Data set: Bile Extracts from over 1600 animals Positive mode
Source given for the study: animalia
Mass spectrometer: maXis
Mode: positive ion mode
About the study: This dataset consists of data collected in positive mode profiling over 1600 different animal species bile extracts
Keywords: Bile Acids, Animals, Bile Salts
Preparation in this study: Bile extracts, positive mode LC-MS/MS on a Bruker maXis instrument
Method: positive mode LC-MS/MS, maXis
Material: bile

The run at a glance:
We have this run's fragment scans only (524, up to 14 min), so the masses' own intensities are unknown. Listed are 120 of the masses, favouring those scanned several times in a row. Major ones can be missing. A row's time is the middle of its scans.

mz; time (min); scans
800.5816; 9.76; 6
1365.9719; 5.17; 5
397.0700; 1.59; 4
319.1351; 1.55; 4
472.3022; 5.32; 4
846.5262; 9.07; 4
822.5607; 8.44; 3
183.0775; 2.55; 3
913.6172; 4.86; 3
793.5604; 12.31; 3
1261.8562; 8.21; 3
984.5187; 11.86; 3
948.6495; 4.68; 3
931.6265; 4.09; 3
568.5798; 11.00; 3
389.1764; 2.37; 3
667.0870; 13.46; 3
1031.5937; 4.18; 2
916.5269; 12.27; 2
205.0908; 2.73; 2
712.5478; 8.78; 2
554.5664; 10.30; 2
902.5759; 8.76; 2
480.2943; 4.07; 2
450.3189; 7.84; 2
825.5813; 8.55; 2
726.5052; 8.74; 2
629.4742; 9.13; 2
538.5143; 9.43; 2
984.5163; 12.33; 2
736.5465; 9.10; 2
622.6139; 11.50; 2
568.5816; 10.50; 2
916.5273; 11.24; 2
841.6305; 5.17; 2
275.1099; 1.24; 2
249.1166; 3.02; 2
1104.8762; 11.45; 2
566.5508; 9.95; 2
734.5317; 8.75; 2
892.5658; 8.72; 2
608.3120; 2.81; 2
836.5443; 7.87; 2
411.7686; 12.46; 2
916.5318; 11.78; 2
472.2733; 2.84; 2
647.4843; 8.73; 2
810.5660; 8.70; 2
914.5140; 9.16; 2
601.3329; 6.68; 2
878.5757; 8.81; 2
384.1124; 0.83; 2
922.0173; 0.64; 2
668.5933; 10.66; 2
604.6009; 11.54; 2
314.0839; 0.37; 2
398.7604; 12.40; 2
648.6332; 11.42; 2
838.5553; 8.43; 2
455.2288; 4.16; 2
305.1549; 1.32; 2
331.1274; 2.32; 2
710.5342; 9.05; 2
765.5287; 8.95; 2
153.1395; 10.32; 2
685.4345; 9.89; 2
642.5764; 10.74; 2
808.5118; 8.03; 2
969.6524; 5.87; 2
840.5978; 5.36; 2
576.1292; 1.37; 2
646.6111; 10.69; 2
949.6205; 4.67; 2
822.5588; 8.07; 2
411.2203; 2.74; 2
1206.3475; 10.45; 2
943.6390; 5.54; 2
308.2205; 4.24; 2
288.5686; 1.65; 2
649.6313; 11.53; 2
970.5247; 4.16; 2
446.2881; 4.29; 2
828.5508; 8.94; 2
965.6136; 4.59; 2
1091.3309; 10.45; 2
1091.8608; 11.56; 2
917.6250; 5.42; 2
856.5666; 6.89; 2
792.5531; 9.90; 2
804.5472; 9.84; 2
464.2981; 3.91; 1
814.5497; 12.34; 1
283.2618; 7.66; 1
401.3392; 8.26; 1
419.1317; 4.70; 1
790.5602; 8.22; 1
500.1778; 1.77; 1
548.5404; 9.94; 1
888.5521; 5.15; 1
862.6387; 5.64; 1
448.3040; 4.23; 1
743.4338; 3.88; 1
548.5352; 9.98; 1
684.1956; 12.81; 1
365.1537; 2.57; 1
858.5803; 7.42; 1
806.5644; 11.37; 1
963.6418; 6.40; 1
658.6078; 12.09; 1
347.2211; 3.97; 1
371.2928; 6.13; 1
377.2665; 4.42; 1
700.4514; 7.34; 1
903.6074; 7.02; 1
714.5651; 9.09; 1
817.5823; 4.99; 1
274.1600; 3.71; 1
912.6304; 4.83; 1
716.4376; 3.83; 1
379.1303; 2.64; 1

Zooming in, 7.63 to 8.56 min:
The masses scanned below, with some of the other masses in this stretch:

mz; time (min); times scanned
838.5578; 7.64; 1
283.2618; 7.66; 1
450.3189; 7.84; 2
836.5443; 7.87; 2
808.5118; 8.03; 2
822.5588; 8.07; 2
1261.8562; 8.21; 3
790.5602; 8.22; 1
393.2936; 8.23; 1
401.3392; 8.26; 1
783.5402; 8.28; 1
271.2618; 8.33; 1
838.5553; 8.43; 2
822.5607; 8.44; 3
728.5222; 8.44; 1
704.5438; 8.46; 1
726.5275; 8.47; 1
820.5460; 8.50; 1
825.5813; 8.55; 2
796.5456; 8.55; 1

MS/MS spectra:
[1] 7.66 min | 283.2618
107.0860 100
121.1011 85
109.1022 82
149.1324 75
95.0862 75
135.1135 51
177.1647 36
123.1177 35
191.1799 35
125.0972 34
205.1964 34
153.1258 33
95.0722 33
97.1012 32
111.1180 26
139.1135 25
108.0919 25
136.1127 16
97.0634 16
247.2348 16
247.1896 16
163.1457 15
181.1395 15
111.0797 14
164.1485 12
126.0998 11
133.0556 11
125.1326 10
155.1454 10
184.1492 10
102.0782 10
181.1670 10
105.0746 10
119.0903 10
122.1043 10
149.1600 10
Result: The ion is C18H35O2+. This scan alone may not settle the call.
Annotated peaks: 205.1964: C15H25+; 153.1258: C10H17O+; 149.1324: C11H17+; 125.1326: C9H17+; 125.0972: C8H13O+; 123.1177: C9H15+; 121.1011: C9H13+; 111.1180: C8H15+; 111.0797: C7H11O+; 109.1022: C8H13+; 107.0860: C8H11+; 97.1012: C7H13+; 97.0634: C6H9O+; 95.0862: C7H11+

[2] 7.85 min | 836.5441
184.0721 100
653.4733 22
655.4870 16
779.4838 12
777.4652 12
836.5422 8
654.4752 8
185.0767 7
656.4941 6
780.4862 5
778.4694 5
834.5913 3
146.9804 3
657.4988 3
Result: Tentatively the lipid PC 38:7;O2 (C46H78NO10P, [M+H]+). This scan alone may not settle the call.
Annotated peaks: 836.5422: C46H79NO10P+ (precursor); 779.4838: C43H72O10P+ loss of C3H7N; 777.4652: C43H70O10P+ loss of C3H9N

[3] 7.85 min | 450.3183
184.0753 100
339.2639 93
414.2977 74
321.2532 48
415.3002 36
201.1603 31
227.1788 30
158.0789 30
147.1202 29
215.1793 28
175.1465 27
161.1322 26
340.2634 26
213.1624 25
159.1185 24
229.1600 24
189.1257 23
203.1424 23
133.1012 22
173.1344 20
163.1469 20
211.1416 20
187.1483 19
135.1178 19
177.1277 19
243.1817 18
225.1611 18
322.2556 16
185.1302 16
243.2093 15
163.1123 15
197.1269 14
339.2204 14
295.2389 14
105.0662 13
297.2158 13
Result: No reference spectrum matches. Formula: undetermined. Losses from the precursor: 2 H2O to 414.2977. Low-mass fragments fit 161.1322 C12H17+, 135.1178 C10H15+, 133.1012 C10H13+.

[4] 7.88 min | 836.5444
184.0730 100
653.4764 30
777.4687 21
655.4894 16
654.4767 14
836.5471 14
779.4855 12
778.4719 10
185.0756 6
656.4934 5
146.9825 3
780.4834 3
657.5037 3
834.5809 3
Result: Tentatively CCCc1oc(CCCCCCCCC(=O)OCC(COP(=O)([O-])OCC[N+](C)(C)C)OC(=O)CCCC=CCC=CCC=CCC=CCCCCCO)c(C)c1C or a related isomer (C46H78NO10P, [M+H]+). Likely class: Glycerophospholipids.
Annotated peaks: 836.5471: C46H79NO10P+ (precursor); 779.4855: C43H72O10P+ loss of C3H7N; 777.4687: C43H70O10P+ loss of C3H9N

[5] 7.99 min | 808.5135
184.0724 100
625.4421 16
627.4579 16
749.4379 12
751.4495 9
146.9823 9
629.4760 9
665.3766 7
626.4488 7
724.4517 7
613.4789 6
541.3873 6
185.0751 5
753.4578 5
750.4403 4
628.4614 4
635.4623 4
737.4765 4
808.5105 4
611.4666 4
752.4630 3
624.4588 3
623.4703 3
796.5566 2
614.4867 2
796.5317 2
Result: Likely the lipid PC 36:7;O2 (C44H74NO10P, [M+H]+). This scan alone may not settle the call.
Annotated peaks: 808.5105: C44H75NO10P+ (precursor); 751.4495: C41H68O10P+ loss of C3H7N; 749.4379: C41H66O10P+ loss of C3H9N; 737.4765: C41H70O9P+ loss of C3H5NO; 724.4517: C39H67NO9P+ loss of C5H8O; 665.3766: C36H58O9P+

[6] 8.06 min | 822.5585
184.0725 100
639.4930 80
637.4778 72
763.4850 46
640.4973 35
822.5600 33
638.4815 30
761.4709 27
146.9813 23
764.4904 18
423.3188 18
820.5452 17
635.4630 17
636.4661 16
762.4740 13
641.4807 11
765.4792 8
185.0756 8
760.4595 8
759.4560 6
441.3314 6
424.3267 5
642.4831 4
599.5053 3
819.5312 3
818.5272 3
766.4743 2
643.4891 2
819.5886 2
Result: Tentatively the lipid PC 38:6;O (C46H80NO9P, [M+H]+).
Annotated peaks: 822.5600: C46H81NO9P+ (precursor); 763.4850: C43H72O9P+ loss of C3H9N; 635.4630: C34H68O8P+

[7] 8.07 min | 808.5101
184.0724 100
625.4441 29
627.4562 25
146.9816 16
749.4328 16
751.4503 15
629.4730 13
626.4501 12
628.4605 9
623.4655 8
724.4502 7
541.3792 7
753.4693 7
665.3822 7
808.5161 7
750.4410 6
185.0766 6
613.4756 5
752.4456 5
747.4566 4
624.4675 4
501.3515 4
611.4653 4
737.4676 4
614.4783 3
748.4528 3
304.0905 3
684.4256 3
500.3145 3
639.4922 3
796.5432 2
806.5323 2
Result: Likely the lipid PC 36:7;O2 (C44H74NO10P, [M+H]+). This scan alone may not settle the call.
Annotated peaks: 808.5161: C44H75NO10P+ (precursor); 753.4693: C41H70O10P+ loss of C3H5N; 752.4456: C40H67NO10P+ loss of C4H8; 751.4503: C41H68O10P+ loss of C3H7N; 749.4328: C41H66O10P+ loss of C3H9N; 747.4566: C42H68O9P+ loss of C2H7NO; 724.4502: C39H67NO9P+ loss of C5H8O; 665.3822: C36H58O9P+; 541.3792: C34H54O3P+

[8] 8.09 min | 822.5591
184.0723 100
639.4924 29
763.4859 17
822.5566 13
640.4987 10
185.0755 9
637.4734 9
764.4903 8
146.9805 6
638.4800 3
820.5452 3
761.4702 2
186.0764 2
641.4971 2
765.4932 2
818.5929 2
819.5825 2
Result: Tentatively the lipid PC 38:6;O (C46H80NO9P, [M+H]+).
Annotated peaks: 822.5566: C46H81NO9P+ (precursor); 763.4859: C43H72O9P+ loss of C3H9N; 637.4734: C34H70O8P+

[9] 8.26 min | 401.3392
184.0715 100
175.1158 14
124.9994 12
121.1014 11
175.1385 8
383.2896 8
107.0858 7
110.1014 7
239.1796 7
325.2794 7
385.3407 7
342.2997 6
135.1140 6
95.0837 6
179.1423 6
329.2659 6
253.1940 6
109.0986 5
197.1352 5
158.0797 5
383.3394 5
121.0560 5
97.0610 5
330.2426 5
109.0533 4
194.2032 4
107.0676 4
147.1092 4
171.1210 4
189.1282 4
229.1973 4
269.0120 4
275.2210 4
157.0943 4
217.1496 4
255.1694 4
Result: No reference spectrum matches. Formula: undetermined. Low-mass fragments fit 121.1014 C9H13+, 107.0858 C8H11+.

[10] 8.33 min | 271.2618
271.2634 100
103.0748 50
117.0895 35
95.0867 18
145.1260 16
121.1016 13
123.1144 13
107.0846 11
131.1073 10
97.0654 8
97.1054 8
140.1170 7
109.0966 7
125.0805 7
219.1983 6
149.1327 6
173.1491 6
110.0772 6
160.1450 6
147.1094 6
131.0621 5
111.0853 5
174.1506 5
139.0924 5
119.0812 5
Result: Likely formula C17H34O2 ([M+H]+, ion C17H35O2+). Likely class: Fatty Acyls.
Annotated peaks: 271.2634: C17H35O2+ (precursor); 149.1327: C11H17+; 131.1073: C7H15O2+; 121.1016: C9H13+; 117.0895: C6H13O2+; 107.0846: C8H11+; 103.0748: C5H11O2+; 97.0654: C6H9O+; 95.0867: C7H11+

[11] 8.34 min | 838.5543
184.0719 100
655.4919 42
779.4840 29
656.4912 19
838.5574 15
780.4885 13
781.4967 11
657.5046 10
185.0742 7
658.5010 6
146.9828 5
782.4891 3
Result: Tentatively the lipid PC 38:6;O2 (C46H80NO10P, [M+H]+). This scan alone may not settle the call.
Annotated peaks: 838.5574: C46H81NO10P+ (precursor); 781.4967: C43H74O10P+ loss of C3H7N; 779.4840: C43H72O10P+ loss of C3H9N; 146.9828: C4H4O4P+

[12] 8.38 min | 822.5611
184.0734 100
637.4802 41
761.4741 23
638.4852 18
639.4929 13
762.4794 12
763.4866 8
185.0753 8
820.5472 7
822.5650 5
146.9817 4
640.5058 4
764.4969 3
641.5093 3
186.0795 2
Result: Tentatively the lipid PC 38:6;O (C46H80NO9P, [M+H]+).
Annotated peaks: 822.5650: C46H81NO9P+ (precursor); 763.4866: C43H72O9P+ loss of C3H9N

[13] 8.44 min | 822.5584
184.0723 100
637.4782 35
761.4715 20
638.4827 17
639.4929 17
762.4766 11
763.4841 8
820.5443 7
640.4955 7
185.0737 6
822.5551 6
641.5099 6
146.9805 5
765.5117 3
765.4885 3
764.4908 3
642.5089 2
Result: Tentatively the lipid PC 38:6;O (C46H80NO9P, [M+H]+).
Annotated peaks: 822.5551: C46H81NO9P+ (precursor); 763.4841: C43H72O9P+ loss of C3H9N

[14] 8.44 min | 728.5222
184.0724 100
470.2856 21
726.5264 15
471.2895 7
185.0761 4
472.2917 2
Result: Fragments are those of a phosphatidylcholine. Mass fits PC 32:3, C40H74NO8P, as [M+H]+.
Annotated peaks: 470.2856: C21H45NO8P+

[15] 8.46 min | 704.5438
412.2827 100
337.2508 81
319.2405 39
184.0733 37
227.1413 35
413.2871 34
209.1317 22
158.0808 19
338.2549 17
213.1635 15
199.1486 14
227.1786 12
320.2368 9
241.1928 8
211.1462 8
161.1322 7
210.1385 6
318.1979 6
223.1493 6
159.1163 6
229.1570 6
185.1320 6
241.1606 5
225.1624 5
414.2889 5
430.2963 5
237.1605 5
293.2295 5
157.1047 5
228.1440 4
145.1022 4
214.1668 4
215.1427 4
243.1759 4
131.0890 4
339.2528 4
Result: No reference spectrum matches. Formula candidates: C42H74NO7+ 0.43.

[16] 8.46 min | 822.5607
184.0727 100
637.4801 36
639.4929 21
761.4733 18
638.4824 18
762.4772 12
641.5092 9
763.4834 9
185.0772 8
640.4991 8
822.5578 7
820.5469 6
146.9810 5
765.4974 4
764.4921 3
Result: Tentatively the lipid PC 38:6;O (C46H80NO9P, [M+H]+).
Annotated peaks: 822.5578: C46H81NO9P+ (precursor); 763.4834: C43H72O9P+ loss of C3H9N

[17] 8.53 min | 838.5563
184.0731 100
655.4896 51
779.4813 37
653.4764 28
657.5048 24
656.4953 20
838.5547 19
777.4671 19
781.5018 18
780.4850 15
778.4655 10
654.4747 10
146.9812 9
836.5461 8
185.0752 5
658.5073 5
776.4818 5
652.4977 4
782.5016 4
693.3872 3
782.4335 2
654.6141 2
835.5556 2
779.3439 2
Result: Best ion formula, uncertain: C44H82NNaO10P+. This ion alone may not settle the call.
Annotated peaks: 838.5547: C44H82NNaO10P+ (precursor); 781.5018: C41H75NaO10P+ loss of C3H7N; 779.4813: C41H73NaO10P+ loss of C3H9N; 146.9812: C2H5NaO4P+

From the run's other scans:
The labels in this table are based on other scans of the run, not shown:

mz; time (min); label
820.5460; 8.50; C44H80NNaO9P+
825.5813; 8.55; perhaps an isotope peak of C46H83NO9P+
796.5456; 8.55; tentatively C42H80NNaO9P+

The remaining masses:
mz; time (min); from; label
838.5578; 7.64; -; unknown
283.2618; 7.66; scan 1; probably C18H35O2+
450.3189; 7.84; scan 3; unknown
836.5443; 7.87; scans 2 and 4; tentatively PC 38:7;O2, C46H78NO10P [M+H]+
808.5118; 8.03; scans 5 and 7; likely PC 36:7;O2, C44H74NO10P [M+H]+
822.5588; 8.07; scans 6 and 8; tentatively PC 38:6;O, C46H80NO9P [M+H]+
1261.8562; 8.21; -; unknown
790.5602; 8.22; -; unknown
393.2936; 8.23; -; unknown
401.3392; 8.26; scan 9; unknown
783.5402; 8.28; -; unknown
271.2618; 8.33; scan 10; probably C17H34O2 [M+H]+
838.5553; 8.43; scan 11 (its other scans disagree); tentatively PC 38:6;O2, C46H80NO10P [M+H]+
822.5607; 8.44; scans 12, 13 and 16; tentatively PC 38:6;O, C46H80NO9P [M+H]+
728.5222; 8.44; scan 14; PC 32:3, C40H74NO8P [M+H]+
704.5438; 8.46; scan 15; unknown
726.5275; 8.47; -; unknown